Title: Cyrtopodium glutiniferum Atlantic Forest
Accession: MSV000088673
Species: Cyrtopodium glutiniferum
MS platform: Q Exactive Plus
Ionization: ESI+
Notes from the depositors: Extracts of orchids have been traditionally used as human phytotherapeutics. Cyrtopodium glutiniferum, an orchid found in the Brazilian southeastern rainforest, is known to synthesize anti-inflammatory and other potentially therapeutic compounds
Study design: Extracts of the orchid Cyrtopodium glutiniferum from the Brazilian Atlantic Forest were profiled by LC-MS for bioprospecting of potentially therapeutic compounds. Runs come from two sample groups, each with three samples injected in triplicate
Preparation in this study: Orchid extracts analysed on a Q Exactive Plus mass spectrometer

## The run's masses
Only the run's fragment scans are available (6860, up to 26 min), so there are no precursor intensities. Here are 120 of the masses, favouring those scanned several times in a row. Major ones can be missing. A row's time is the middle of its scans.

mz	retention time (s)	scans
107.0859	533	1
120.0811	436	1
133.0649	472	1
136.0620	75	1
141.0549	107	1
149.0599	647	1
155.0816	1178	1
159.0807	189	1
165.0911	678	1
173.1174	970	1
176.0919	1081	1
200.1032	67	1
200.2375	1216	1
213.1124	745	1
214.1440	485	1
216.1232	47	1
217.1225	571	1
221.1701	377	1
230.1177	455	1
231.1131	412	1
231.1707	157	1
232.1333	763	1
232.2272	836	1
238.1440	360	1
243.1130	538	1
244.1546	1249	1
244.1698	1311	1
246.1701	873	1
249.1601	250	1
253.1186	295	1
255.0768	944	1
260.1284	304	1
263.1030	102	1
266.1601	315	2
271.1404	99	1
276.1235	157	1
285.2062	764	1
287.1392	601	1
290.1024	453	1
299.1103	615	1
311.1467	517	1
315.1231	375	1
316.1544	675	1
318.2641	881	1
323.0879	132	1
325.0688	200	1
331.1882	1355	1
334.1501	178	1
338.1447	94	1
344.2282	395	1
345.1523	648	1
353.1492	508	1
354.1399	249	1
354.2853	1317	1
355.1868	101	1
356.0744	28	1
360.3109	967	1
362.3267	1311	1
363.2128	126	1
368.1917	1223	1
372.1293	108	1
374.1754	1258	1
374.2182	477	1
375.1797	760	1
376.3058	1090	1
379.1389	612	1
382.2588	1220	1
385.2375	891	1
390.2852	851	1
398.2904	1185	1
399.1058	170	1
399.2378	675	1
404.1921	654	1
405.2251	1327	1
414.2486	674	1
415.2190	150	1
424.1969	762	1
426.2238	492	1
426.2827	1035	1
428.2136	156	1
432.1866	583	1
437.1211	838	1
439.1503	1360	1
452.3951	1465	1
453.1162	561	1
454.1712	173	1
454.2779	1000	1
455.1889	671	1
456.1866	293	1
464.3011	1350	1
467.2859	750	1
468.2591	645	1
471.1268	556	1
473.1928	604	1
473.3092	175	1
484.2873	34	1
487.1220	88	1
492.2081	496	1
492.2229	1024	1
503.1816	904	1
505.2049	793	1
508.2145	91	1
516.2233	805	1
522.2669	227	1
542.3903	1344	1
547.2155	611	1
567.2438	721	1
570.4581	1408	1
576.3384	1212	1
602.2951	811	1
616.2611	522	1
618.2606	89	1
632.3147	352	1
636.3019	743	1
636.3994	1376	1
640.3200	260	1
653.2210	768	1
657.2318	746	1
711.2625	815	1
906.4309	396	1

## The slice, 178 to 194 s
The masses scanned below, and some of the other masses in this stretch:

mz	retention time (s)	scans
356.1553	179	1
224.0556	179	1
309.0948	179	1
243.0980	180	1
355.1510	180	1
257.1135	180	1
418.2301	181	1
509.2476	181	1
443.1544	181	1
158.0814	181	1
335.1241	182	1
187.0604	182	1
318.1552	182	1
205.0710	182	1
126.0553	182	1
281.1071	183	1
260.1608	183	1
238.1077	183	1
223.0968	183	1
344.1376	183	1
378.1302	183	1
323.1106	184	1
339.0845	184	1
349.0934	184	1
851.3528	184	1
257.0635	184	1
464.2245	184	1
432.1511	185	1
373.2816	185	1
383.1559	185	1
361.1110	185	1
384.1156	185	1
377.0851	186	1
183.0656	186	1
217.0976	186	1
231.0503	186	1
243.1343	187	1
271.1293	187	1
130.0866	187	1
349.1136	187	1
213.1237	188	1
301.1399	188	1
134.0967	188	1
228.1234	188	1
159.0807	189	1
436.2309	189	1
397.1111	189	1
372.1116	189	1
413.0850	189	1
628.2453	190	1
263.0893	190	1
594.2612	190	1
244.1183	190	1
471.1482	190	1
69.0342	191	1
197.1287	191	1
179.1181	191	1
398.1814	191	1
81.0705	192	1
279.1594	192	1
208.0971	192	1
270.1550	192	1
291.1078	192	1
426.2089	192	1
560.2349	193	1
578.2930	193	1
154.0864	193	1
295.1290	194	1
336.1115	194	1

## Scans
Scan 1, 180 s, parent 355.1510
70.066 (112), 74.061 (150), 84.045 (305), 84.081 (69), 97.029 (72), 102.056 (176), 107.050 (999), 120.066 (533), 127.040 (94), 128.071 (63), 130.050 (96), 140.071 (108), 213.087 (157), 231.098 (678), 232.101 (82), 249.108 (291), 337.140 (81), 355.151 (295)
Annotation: C16H23N2O7+; most likely C16H22N2O7 as [M+H]+. No structure assigned. Estimated probability 0.99.
Peak assignments:
355.151 precursor
337.140 C16H21N2O6+
249.108 C9H17N2O6+
231.098 C9H15N2O5+
213.087 C9H13N2O4+
140.071 C7H10NO2+
130.050 C5H8NO3+
128.071 C6H10NO2+
127.040 C6H7O3+
120.066 C4H10NO3+
107.050 C7H7O+
102.056 C4H8NO2+
97.029 C5H5O2+
84.081 C5H10N+
84.045 C4H6NO+
74.061 C3H8NO+
70.066 C4H8N+

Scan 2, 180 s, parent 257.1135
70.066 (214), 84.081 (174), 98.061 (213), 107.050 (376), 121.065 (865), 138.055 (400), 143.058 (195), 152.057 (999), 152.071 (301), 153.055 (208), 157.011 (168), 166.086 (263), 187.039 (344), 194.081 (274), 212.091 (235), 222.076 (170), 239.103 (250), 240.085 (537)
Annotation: The ion is C11H17N2O5+. Estimated probability 0.98.
Peak assignments:
239.103 C11H15N2O4+
222.076 C11H12NO4+
194.081 C10H12NO3+
166.086 C9H12NO2+
153.055 C8H9O3+
152.071 C8H10NO2+
152.057 C4H10NO5+
138.055 C7H8NO2+
121.065 C8H9O+
107.050 C7H7O+
98.061 C5H8NO+
84.081 C5H10N+
70.066 C4H8N+

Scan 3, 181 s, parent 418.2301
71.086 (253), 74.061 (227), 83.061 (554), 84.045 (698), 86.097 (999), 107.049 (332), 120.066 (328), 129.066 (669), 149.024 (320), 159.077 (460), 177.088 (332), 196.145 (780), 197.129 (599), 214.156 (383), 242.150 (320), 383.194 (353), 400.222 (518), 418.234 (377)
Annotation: C17H32N5O7+; most likely C17H31N5O7 as [M+H]+. No structure assigned. Estimated probability 0.99. Class: Polypeptides.
Peak assignments:
418.234 precursor
400.222 C17H30N5O6+
383.194 C17H27N4O6+
214.156 C10H20N3O2+
197.129 C10H17N2O2+
196.145 C10H18N3O+
177.088 C6H13N2O4+
159.077 C6H11N2O3+
149.024 C8H5O3+
129.066 C5H9N2O2+
120.066 C4H10NO3+
107.049 C7H7O+
86.097 C5H12N+
84.045 C4H6NO+
83.061 C4H7N2+
74.061 C3H8NO+
71.086 C5H11+

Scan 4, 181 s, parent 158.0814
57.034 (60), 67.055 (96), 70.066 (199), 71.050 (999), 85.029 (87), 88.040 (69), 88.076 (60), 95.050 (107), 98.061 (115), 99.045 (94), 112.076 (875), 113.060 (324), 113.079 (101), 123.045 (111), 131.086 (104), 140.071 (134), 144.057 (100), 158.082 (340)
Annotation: C7H12NO3+; most likely C7H11NO3 as [M+H]+. No structure assigned. Estimated probability 0.78.
Peak assignments:
158.082 precursor
140.071 C7H10NO2+
123.045 C7H7O2+
113.060 C6H9O2+
112.076 C6H10NO+
99.045 C5H7O2+
98.061 C5H8NO+
95.050 C6H7O+
88.076 C4H10NO+
88.040 C3H6NO2+
85.029 C4H5O2+
71.050 C4H7O+
70.066 C4H8N+
67.055 C5H7+
57.034 C3H5O+

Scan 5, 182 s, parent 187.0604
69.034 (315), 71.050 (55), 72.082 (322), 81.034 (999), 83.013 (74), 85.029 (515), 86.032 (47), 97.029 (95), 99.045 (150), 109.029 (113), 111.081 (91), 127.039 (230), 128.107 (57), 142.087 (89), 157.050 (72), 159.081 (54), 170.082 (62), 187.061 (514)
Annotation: The ion is C8H11O5+. Estimated probability 0.99.
Peak assignments:
187.061 precursor
157.050 C7H9O4+
127.039 C6H7O3+
109.029 C6H5O2+
99.045 C5H7O2+
97.029 C5H5O2+
85.029 C4H5O2+
83.013 C4H3O2+
81.034 C5H5O+
71.050 C4H7O+
69.034 C4H5O+

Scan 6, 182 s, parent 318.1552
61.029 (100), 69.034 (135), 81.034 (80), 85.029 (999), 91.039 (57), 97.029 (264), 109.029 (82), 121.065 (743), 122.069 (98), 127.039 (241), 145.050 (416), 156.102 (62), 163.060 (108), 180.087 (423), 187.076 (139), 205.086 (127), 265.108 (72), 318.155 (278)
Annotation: The ion is C14H24NO7+. Estimated probability 1.00. Class: Organooxygen compounds.
Peak assignments:
318.155 precursor
265.108 C14H17O5+
205.086 C12H13O3+
187.076 C12H11O2+
180.087 C6H14NO5+
163.060 C6H11O5+
156.102 C8H14NO2+
145.050 C6H9O4+
127.039 C6H7O3+
121.065 C8H9O+
109.029 C6H5O2+
97.029 C5H5O2+
91.039 C3H7O3+
85.029 C4H5O2+
81.034 C5H5O+
69.034 C4H5O+
61.029 C2H5O2+

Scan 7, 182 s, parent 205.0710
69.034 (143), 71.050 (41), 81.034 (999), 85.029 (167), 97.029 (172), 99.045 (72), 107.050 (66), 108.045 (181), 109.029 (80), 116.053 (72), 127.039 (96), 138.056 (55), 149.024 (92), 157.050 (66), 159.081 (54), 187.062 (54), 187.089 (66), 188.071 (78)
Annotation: The ion is C8H13O6+. Estimated probability 0.99.
Peak assignments:
157.050 C7H9O4+
127.039 C6H7O3+
109.029 C6H5O2+
107.050 C7H7O+
99.045 C5H7O2+
97.029 C5H5O2+
85.029 C4H5O2+
81.034 C5H5O+
71.050 C4H7O+
69.034 C4H5O+

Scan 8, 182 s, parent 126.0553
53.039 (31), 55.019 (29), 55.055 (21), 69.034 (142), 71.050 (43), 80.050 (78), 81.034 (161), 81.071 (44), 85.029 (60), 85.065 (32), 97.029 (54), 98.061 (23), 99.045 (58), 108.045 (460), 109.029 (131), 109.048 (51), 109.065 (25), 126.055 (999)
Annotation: The ion is C6H8NO2+. Estimated probability 1.00.
Peak assignments:
126.055 precursor
109.029 C6H5O2+
108.045 C6H6NO+
99.045 C5H7O2+
98.061 C5H8NO+
97.029 C5H5O2+
85.029 C4H5O2+
81.034 C5H5O+
80.050 C5H6N+
71.050 C4H7O+
69.034 C4H5O+
55.055 C4H7+
55.019 C3H3O+
53.039 C4H5+

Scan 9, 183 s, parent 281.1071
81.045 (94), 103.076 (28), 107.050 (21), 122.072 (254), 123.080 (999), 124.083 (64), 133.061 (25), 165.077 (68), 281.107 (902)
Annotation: C12H17N4O2S+; most likely C12H16N4O2S as [M+H]+. No structure assigned. Estimated probability 0.81.
Ranked candidates for C12H16N4O2S [M+H]+:
Cc1ncc(Cn2c(C)c(CCO)sc2=O)c(N)n1 62%
none of these 38%
Peak assignments:
281.107 precursor
165.077 C7H9N4O+
123.080 C6H9N3+•
122.072 C6H8N3+
81.045 C4H5N2+

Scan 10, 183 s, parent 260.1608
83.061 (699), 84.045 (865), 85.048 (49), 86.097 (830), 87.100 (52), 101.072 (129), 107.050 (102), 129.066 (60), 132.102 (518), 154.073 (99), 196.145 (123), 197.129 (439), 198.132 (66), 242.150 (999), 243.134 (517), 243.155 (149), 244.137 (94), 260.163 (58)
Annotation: C11H22N3O4+; most likely C11H21N3O4 as [M+H]+. No structure assigned. Estimated probability 0.98. Class: Carboxylic acids and derivatives.
Ranked candidates for C11H21N3O4 [M+H]+:
Gln-Ile, CCC(C)C(NC(=O)C(N)CCC(N)=O)C(=O)O 10%
Gln-Leu, CC(C)CC(NC(=O)C(N)CCC(N)=O)C(=O)O 6%
none of these 84%
Peak assignments:
260.163 precursor
243.134 C11H19N2O4+
242.150 C11H20N3O3+
197.129 C10H17N2O2+
196.145 C10H18N3O+
132.102 C6H14NO2+
129.066 C5H9N2O2+
107.050 C7H7O+
101.072 C4H9N2O+
86.097 C5H12N+
84.045 C4H6NO+
83.061 C4H7N2+

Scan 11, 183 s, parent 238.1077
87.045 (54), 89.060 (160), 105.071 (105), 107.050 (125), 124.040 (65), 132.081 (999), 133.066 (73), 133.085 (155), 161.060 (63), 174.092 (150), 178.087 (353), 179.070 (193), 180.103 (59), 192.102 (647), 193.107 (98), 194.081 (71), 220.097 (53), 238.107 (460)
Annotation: C12H16NO4+; most likely C12H15NO4 as [M+H]+. No structure assigned. Estimated probability 0.99.
Peak assignments:
238.107 precursor
220.097 C12H14NO3+
194.081 C10H12NO3+
192.102 C11H14NO2+
180.103 C10H14NO2+
179.070 C10H11O3+
178.087 C10H12NO2+
174.092 C11H12NO+
161.060 C10H9O2+
133.066 C9H9O+
132.081 C9H10N+
124.040 C6H6NO2+
107.050 C7H7O+
105.071 C8H9+
89.060 C4H9O2+
87.045 C4H7O2+

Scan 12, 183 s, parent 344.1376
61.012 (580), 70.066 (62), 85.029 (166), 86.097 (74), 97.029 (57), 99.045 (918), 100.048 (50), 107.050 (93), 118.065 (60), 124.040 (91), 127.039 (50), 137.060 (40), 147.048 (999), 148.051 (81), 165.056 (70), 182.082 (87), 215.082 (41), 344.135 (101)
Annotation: Low-mass fragments fit 127.039 C6H7O3+, 124.040 C6H6NO2+, 118.065 C8H8N+, 107.050 C7H7O+, 99.045 C5H7O2+, 97.029 C5H5O2+, 86.097 C5H12N+, 85.029 C4H5O2+, 70.066 C4H8N+.

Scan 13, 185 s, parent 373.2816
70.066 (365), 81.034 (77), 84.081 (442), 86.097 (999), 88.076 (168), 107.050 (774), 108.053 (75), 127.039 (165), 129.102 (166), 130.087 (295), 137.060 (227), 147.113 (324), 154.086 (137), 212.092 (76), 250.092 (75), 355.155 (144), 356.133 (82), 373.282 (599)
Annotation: Likely isoleucylisoleucyllysine, CCC(C)C(N)C(=O)NC(C(=O)NC(CCCCN)C(=O)O)C(C)CC or a close isomer (C18H36N4O4, [M+H]+). Estimated probability 0.75.
Ranked candidates for C18H36N4O4 [M+H]+:
isoleucylisoleucyllysine, CCC(C)C(N)C(=O)NC(C(=O)NC(CCCCN)C(=O)O)C(C)CC 27%
leucylisoleucyllysine, CCC(C)C(NC(=O)C(N)CC(C)C)C(=O)NC(CCCCN)C(=O)O 11%
Ile-Lys-Ile, CCC(C)C(N)C(=O)NC(CCCCN)C(=O)NC(C(=O)O)C(C)CC 6%
isoleucylleucyllysine, CCC(C)C(N)C(=O)NC(CC(C)C)C(=O)NC(CCCCN)C(=O)O 5%
none of these 51%
Peak assignments:
373.282 precursor
154.086 C8H12NO2+
147.113 C6H15N2O2+
137.060 C8H9O2+
130.087 C6H12NO2+
129.102 C6H13N2O+
127.039 C6H7O3+
107.050 C7H7O+
88.076 C4H10NO+
86.097 C5H12N+
84.081 C5H10N+
81.034 C5H5O+
70.066 C4H8N+

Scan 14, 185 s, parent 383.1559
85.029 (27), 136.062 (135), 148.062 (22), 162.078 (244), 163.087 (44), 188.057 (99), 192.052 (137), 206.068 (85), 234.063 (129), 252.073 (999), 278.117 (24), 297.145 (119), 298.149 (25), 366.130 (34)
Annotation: Low-mass fragments fit 162.078 C7H8N5+, 136.062 C5H6N5+.

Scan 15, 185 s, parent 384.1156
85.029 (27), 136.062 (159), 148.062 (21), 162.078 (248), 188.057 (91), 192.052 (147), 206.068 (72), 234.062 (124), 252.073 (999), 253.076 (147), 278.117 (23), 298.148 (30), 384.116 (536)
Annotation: Neutral formula C14H17N5O8 ([M+H]+); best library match S-N6-succinyladenosine, SMILES O=C(O)CC(Nc1ncnc2c1ncn2C1OC(CO)C(O)C1O)C(=O)O. A positional isomer or stereoisomer could give the same spectrum. Compound class: Nucleosides, nucleotides, and analogues / Purine nucleosides.
Peak assignments:
384.116 precursor
252.073 C9H10N5O4+ (piece *n1cnc2c(NC(CC(=O)O)C(=O)O)ncnc21)
148.062 C6H6N5+
136.062 C5H6N5+ protonated adenine
85.029 C4H5O2+

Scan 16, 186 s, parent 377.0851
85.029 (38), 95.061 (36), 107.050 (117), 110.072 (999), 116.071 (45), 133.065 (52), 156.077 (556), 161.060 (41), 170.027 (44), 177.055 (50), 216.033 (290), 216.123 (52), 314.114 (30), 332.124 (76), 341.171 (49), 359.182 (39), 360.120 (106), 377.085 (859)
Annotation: The ion is C13H22KO10+. This ion alone may not settle the call.

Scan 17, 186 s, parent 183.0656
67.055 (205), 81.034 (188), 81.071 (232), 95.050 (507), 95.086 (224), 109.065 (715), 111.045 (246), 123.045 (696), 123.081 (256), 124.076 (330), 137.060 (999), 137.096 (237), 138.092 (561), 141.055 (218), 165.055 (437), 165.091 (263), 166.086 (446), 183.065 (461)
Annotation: C9H11O4+; most likely C9H10O4 as [M+H]+. No structure assigned. Estimated probability 0.92.
Peak assignments:
183.065 precursor
165.055 C9H9O3+
141.055 C7H9O3+
137.060 C8H9O2+
123.045 C7H7O2+
111.045 C6H7O2+
109.065 C7H9O+
95.086 C7H11+
95.050 C6H7O+
81.071 C6H9+
81.034 C5H5O+
67.055 C5H7+

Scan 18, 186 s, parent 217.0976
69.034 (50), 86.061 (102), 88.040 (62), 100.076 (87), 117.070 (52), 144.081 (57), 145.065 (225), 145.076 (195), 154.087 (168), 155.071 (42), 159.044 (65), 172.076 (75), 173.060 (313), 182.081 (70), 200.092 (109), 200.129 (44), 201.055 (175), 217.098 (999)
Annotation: C12H13N2O2+; most likely C12H12N2O2 as [M+H]+. No structure assigned. Estimated probability 0.77.
Peak assignments:
217.098 precursor
173.060 C11H9O2+
172.076 C11H10NO+
159.044 C10H7O2+
145.076 C9H9N2+
145.065 C10H9O+
144.081 C10H10N+
117.070 C9H9+
88.040 C3H6NO2+
86.061 C4H8NO+
69.034 C4H5O+

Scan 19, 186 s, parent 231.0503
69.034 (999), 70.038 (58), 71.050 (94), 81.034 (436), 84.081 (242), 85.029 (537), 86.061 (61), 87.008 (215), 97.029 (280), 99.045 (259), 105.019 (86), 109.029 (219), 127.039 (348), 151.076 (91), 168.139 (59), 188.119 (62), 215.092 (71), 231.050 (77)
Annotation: Formula only (level 4): ion C9H11O7+; adduct uncertain.
Peak assignments:
231.050 precursor
127.039 C6H7O3+
109.029 C6H5O2+
105.019 C3H5O4+
99.045 C5H7O2+
97.029 C5H5O2+
87.008 C3H3O3+
85.029 C4H5O2+
81.034 C5H5O+
71.050 C4H7O+
69.034 C4H5O+

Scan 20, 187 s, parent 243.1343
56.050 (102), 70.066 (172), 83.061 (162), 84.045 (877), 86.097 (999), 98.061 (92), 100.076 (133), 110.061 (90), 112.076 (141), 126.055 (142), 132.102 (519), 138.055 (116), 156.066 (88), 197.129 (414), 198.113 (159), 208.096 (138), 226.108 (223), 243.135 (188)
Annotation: Comes out with scan 10, and the two masses fit one molecule, C11H21N3O4, as [M+H]+ there and [M+H-NH3]+ here. So this ion is probably C11H19N2O4+.
Peak assignments:
243.135 precursor
226.108 C11H16NO4+
198.113 C10H16NO3+
197.129 C10H17N2O2+
156.066 C7H10NO3+
138.055 C7H8NO2+
132.102 C6H14NO2+
126.055 C6H8NO2+
112.076 C6H10NO+
110.061 C6H8NO+
100.076 C5H10NO+
98.061 C5H8NO+
86.097 C5H12N+
84.045 C4H6NO+
83.061 C4H7N2+
70.066 C4H8N+
56.050 C3H6N+

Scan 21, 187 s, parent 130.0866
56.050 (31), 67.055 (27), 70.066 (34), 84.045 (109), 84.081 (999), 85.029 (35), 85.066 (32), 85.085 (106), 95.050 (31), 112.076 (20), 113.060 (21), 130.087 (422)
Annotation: The ion is C6H12NO2+. Estimated probability 1.00. Class: Carboxylic acids and derivatives.
Peak assignments:
130.087 precursor
84.081 C5H10N+
84.045 C4H6NO+

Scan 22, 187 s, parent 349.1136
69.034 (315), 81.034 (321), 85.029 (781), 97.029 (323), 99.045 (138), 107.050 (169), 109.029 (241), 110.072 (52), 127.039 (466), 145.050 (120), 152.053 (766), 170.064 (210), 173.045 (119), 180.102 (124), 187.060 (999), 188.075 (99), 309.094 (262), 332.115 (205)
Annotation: The ion is C14H21O10+. Estimated probability 0.99.
Peak assignments:
187.060 C8H11O5+
173.045 C7H9O5+
145.050 C6H9O4+
127.039 C6H7O3+
109.029 C6H5O2+
107.050 C7H7O+
99.045 C5H7O2+
97.029 C5H5O2+
85.029 C4H5O2+
81.034 C5H5O+
69.034 C4H5O+

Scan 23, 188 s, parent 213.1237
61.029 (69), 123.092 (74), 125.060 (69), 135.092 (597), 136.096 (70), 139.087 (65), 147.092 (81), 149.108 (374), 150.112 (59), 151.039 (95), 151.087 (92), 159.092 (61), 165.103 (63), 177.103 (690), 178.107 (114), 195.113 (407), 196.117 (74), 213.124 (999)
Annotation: C10H17N2O3+; most likely C10H16N2O3 as [M+H]+. No structure assigned. Estimated probability 1.00.
Peak assignments:
213.124 precursor
195.113 C10H15N2O2+
177.103 C10H13N2O+
165.103 C9H13N2O+
159.092 C10H11N2+
151.087 C8H11N2O+
149.108 C9H13N2+
147.092 C9H11N2+
139.087 C7H11N2O+
135.092 C8H11N2+
125.060 C7H9O2+
123.092 C7H11N2+
61.029 C2H5O2+

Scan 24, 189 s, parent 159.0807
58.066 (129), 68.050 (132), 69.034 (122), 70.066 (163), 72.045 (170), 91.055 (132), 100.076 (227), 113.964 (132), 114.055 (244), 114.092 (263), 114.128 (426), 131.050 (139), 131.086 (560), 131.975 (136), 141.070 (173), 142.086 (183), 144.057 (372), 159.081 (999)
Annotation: Neutral losses: H2O to 141.070, CO to 131.086, C2H4 to 131.050. Low-mass fragments fit 141.070 C11H9+, 131.086 C10H11+, 91.055 C7H7+.

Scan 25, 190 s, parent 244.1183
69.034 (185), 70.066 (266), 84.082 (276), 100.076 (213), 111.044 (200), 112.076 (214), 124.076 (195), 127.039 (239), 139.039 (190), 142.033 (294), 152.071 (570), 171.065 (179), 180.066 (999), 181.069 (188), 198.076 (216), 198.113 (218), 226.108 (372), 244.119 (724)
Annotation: C11H18NO5+; most likely C11H17NO5 as [M+H]+. No structure assigned. Estimated probability 0.84.
Ranked candidates for C11H17NO5 [M+H]+:
CC(C)C(NC(=O)CC=CCC(=O)O)C(=O)O (in silico) 12%
1-(4-carboxy-3-methylbutanoyl)pyrrolidine-2-carboxylic acid, CC(CC(=O)O)CC(=O)N1CCCC1C(=O)O 3%
none of these 85%
Peak assignments:
244.119 precursor
226.108 C11H16NO4+
198.113 C10H16NO3+
198.076 C9H12NO4+
180.066 C9H10NO3+
171.065 C8H11O4+
152.071 C8H10NO2+
139.039 C7H7O3+
127.039 C6H7O3+
124.076 C7H10NO+
112.076 C6H10NO+
111.044 C6H7O2+
100.076 C5H10NO+
84.082 C5H10N+
70.066 C4H8N+
69.034 C4H5O+

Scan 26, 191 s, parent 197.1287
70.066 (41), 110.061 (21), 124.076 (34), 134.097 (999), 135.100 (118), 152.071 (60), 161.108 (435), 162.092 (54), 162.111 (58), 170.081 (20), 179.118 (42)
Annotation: The ion is C10H17N2O2+. Estimated probability 1.00.
Peak assignments:
179.118 C10H15N2O+
162.092 C10H12NO+
161.108 C10H13N2+
152.071 C8H10NO2+
134.097 C9H12N+
70.066 C4H8N+

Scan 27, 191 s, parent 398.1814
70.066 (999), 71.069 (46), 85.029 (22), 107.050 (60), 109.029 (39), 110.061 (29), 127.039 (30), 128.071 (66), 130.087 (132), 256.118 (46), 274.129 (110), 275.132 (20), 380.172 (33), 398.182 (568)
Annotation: Level 4: C19H28NO8+.
Peak assignments:
398.182 precursor
274.129 C12H20NO6+
256.118 C12H18NO5+
130.087 C6H12NO2+
128.071 C6H10NO2+
107.050 C7H7O+
70.066 C4H8N+

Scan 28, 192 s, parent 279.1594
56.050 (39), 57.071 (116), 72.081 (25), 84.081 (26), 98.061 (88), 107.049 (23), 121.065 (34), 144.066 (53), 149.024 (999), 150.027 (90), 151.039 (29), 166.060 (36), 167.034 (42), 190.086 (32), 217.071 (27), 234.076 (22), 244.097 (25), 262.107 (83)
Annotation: C16H23O4+; most likely C16H22O4 as [M+H]+. No structure assigned. Estimated probability 0.90. Class: Benzene and substituted derivatives.
Ranked candidates for C16H22O4 [M+H]+:
Diisobutyl phthalate, CC(C)COC(=O)c1ccccc1C(=O)OCC(C)C 18%
Octyl hydrogen phthalate, CCCCCCCCOC(=O)c1ccccc1C(=O)O 12%
Dibutyl phthalate, CCCCOC(=O)c1ccccc1C(=O)OCCCC 9%
none of these 61%
Peak assignments:
167.034 C8H7O4+
149.024 C8H5O3+
57.071 C4H9+

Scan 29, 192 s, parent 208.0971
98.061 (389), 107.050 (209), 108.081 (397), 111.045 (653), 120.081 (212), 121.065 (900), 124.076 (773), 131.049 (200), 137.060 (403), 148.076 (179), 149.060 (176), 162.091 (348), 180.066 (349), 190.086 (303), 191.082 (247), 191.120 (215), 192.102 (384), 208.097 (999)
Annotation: The ion is C11H14NO3+. Estimated probability 0.99.
Peak assignments:
208.097 precursor
190.086 C11H12NO2+
180.066 C9H10NO3+
162.091 C10H12NO+
149.060 C9H9O2+
148.076 C9H10NO+
137.060 C8H9O2+
131.049 C9H7O+
124.076 C7H10NO+
121.065 C8H9O+
120.081 C8H10N+
111.045 C6H7O2+
108.081 C7H10N+
107.050 C7H7O+
98.061 C5H8NO+

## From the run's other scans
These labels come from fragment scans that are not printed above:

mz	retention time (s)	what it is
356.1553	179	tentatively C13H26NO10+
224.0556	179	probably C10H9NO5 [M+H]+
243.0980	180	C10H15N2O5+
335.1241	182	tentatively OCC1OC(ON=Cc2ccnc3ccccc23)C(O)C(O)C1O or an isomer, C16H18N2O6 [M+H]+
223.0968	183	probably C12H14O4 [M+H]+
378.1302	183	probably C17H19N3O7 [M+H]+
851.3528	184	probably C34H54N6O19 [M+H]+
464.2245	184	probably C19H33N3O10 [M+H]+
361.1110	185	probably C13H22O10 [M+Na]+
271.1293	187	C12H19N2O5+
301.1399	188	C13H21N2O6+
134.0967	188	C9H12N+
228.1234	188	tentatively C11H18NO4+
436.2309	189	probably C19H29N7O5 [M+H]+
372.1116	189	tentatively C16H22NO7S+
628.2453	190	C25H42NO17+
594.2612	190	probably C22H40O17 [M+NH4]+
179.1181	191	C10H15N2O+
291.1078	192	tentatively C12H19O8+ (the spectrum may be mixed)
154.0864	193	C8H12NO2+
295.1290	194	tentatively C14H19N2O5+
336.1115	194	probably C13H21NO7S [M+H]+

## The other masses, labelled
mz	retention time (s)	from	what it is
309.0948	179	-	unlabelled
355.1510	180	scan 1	probably C16H22N2O7 [M+H]+
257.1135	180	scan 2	C11H17N2O5+
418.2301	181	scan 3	probably C17H31N5O7 [M+H]+
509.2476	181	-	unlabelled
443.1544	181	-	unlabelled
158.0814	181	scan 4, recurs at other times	probably C7H11NO3 [M+H]+ (perhaps background, or a peak's tail)
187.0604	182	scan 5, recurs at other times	C8H11O5+ (perhaps background, or a peak's tail)
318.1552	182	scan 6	C14H24NO7+
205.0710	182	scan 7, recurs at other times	C8H13O6+ (perhaps background, or a peak's tail)
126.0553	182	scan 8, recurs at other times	C6H8NO2+ (perhaps background, or a peak's tail)
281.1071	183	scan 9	probably C12H16N4O2S [M+H]+
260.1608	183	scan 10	probably C11H21N3O4 [M+H]+
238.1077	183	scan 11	probably C12H15NO4 [M+H]+
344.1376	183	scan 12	unlabelled
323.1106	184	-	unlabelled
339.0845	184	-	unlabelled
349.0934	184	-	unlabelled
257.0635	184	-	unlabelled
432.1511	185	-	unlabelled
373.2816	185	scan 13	likely isoleucylisoleucyllysine or an isomer, C18H36N4O4 [M+H]+
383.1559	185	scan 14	unlabelled
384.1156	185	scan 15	putatively S-N6-succinyladenosine, C14H17N5O8 [M+H]+
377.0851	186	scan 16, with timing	probably [M+K]+ of the molecule that gives 361.1110 (C13H22O10)
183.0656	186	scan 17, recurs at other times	probably C9H10O4 [M+H]+ (perhaps background, or a peak's tail)
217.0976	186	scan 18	probably C12H12N2O2 [M+H]+
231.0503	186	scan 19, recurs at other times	C9H11O7+ (perhaps background, or a peak's tail)
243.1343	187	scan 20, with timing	probably [M+H-NH3]+ of the molecule that gives 260.1608 (C11H21N3O4)
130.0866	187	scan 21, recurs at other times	C6H12NO2+ (perhaps background, or a peak's tail)
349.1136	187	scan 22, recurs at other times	C14H21O10+ (perhaps background, or a peak's tail)
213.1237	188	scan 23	probably C10H16N2O3 [M+H]+
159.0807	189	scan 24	unlabelled
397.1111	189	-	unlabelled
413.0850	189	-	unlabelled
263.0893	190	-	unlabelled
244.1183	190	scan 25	probably C11H17NO5 [M+H]+
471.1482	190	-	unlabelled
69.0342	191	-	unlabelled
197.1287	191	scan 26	C10H17N2O2+
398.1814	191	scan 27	C19H28NO8+
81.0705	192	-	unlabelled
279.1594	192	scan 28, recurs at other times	probably C16H22O4 [M+H]+ (perhaps background, or a peak's tail)
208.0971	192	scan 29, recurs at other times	C11H14NO3+ (perhaps background, or a peak's tail)
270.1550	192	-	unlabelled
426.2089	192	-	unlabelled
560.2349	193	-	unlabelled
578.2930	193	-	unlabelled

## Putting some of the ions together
- At 183 s, 2 masses probably come from one molecule, C11H21N3O4: 260.1608 [M+H]+ and 243.1343 [M+H-NH3]+.
- At 185 s, 2 masses probably come from one molecule, C13H22O10: 361.1110 [M+Na]+ and 377.0851 [M+K]+.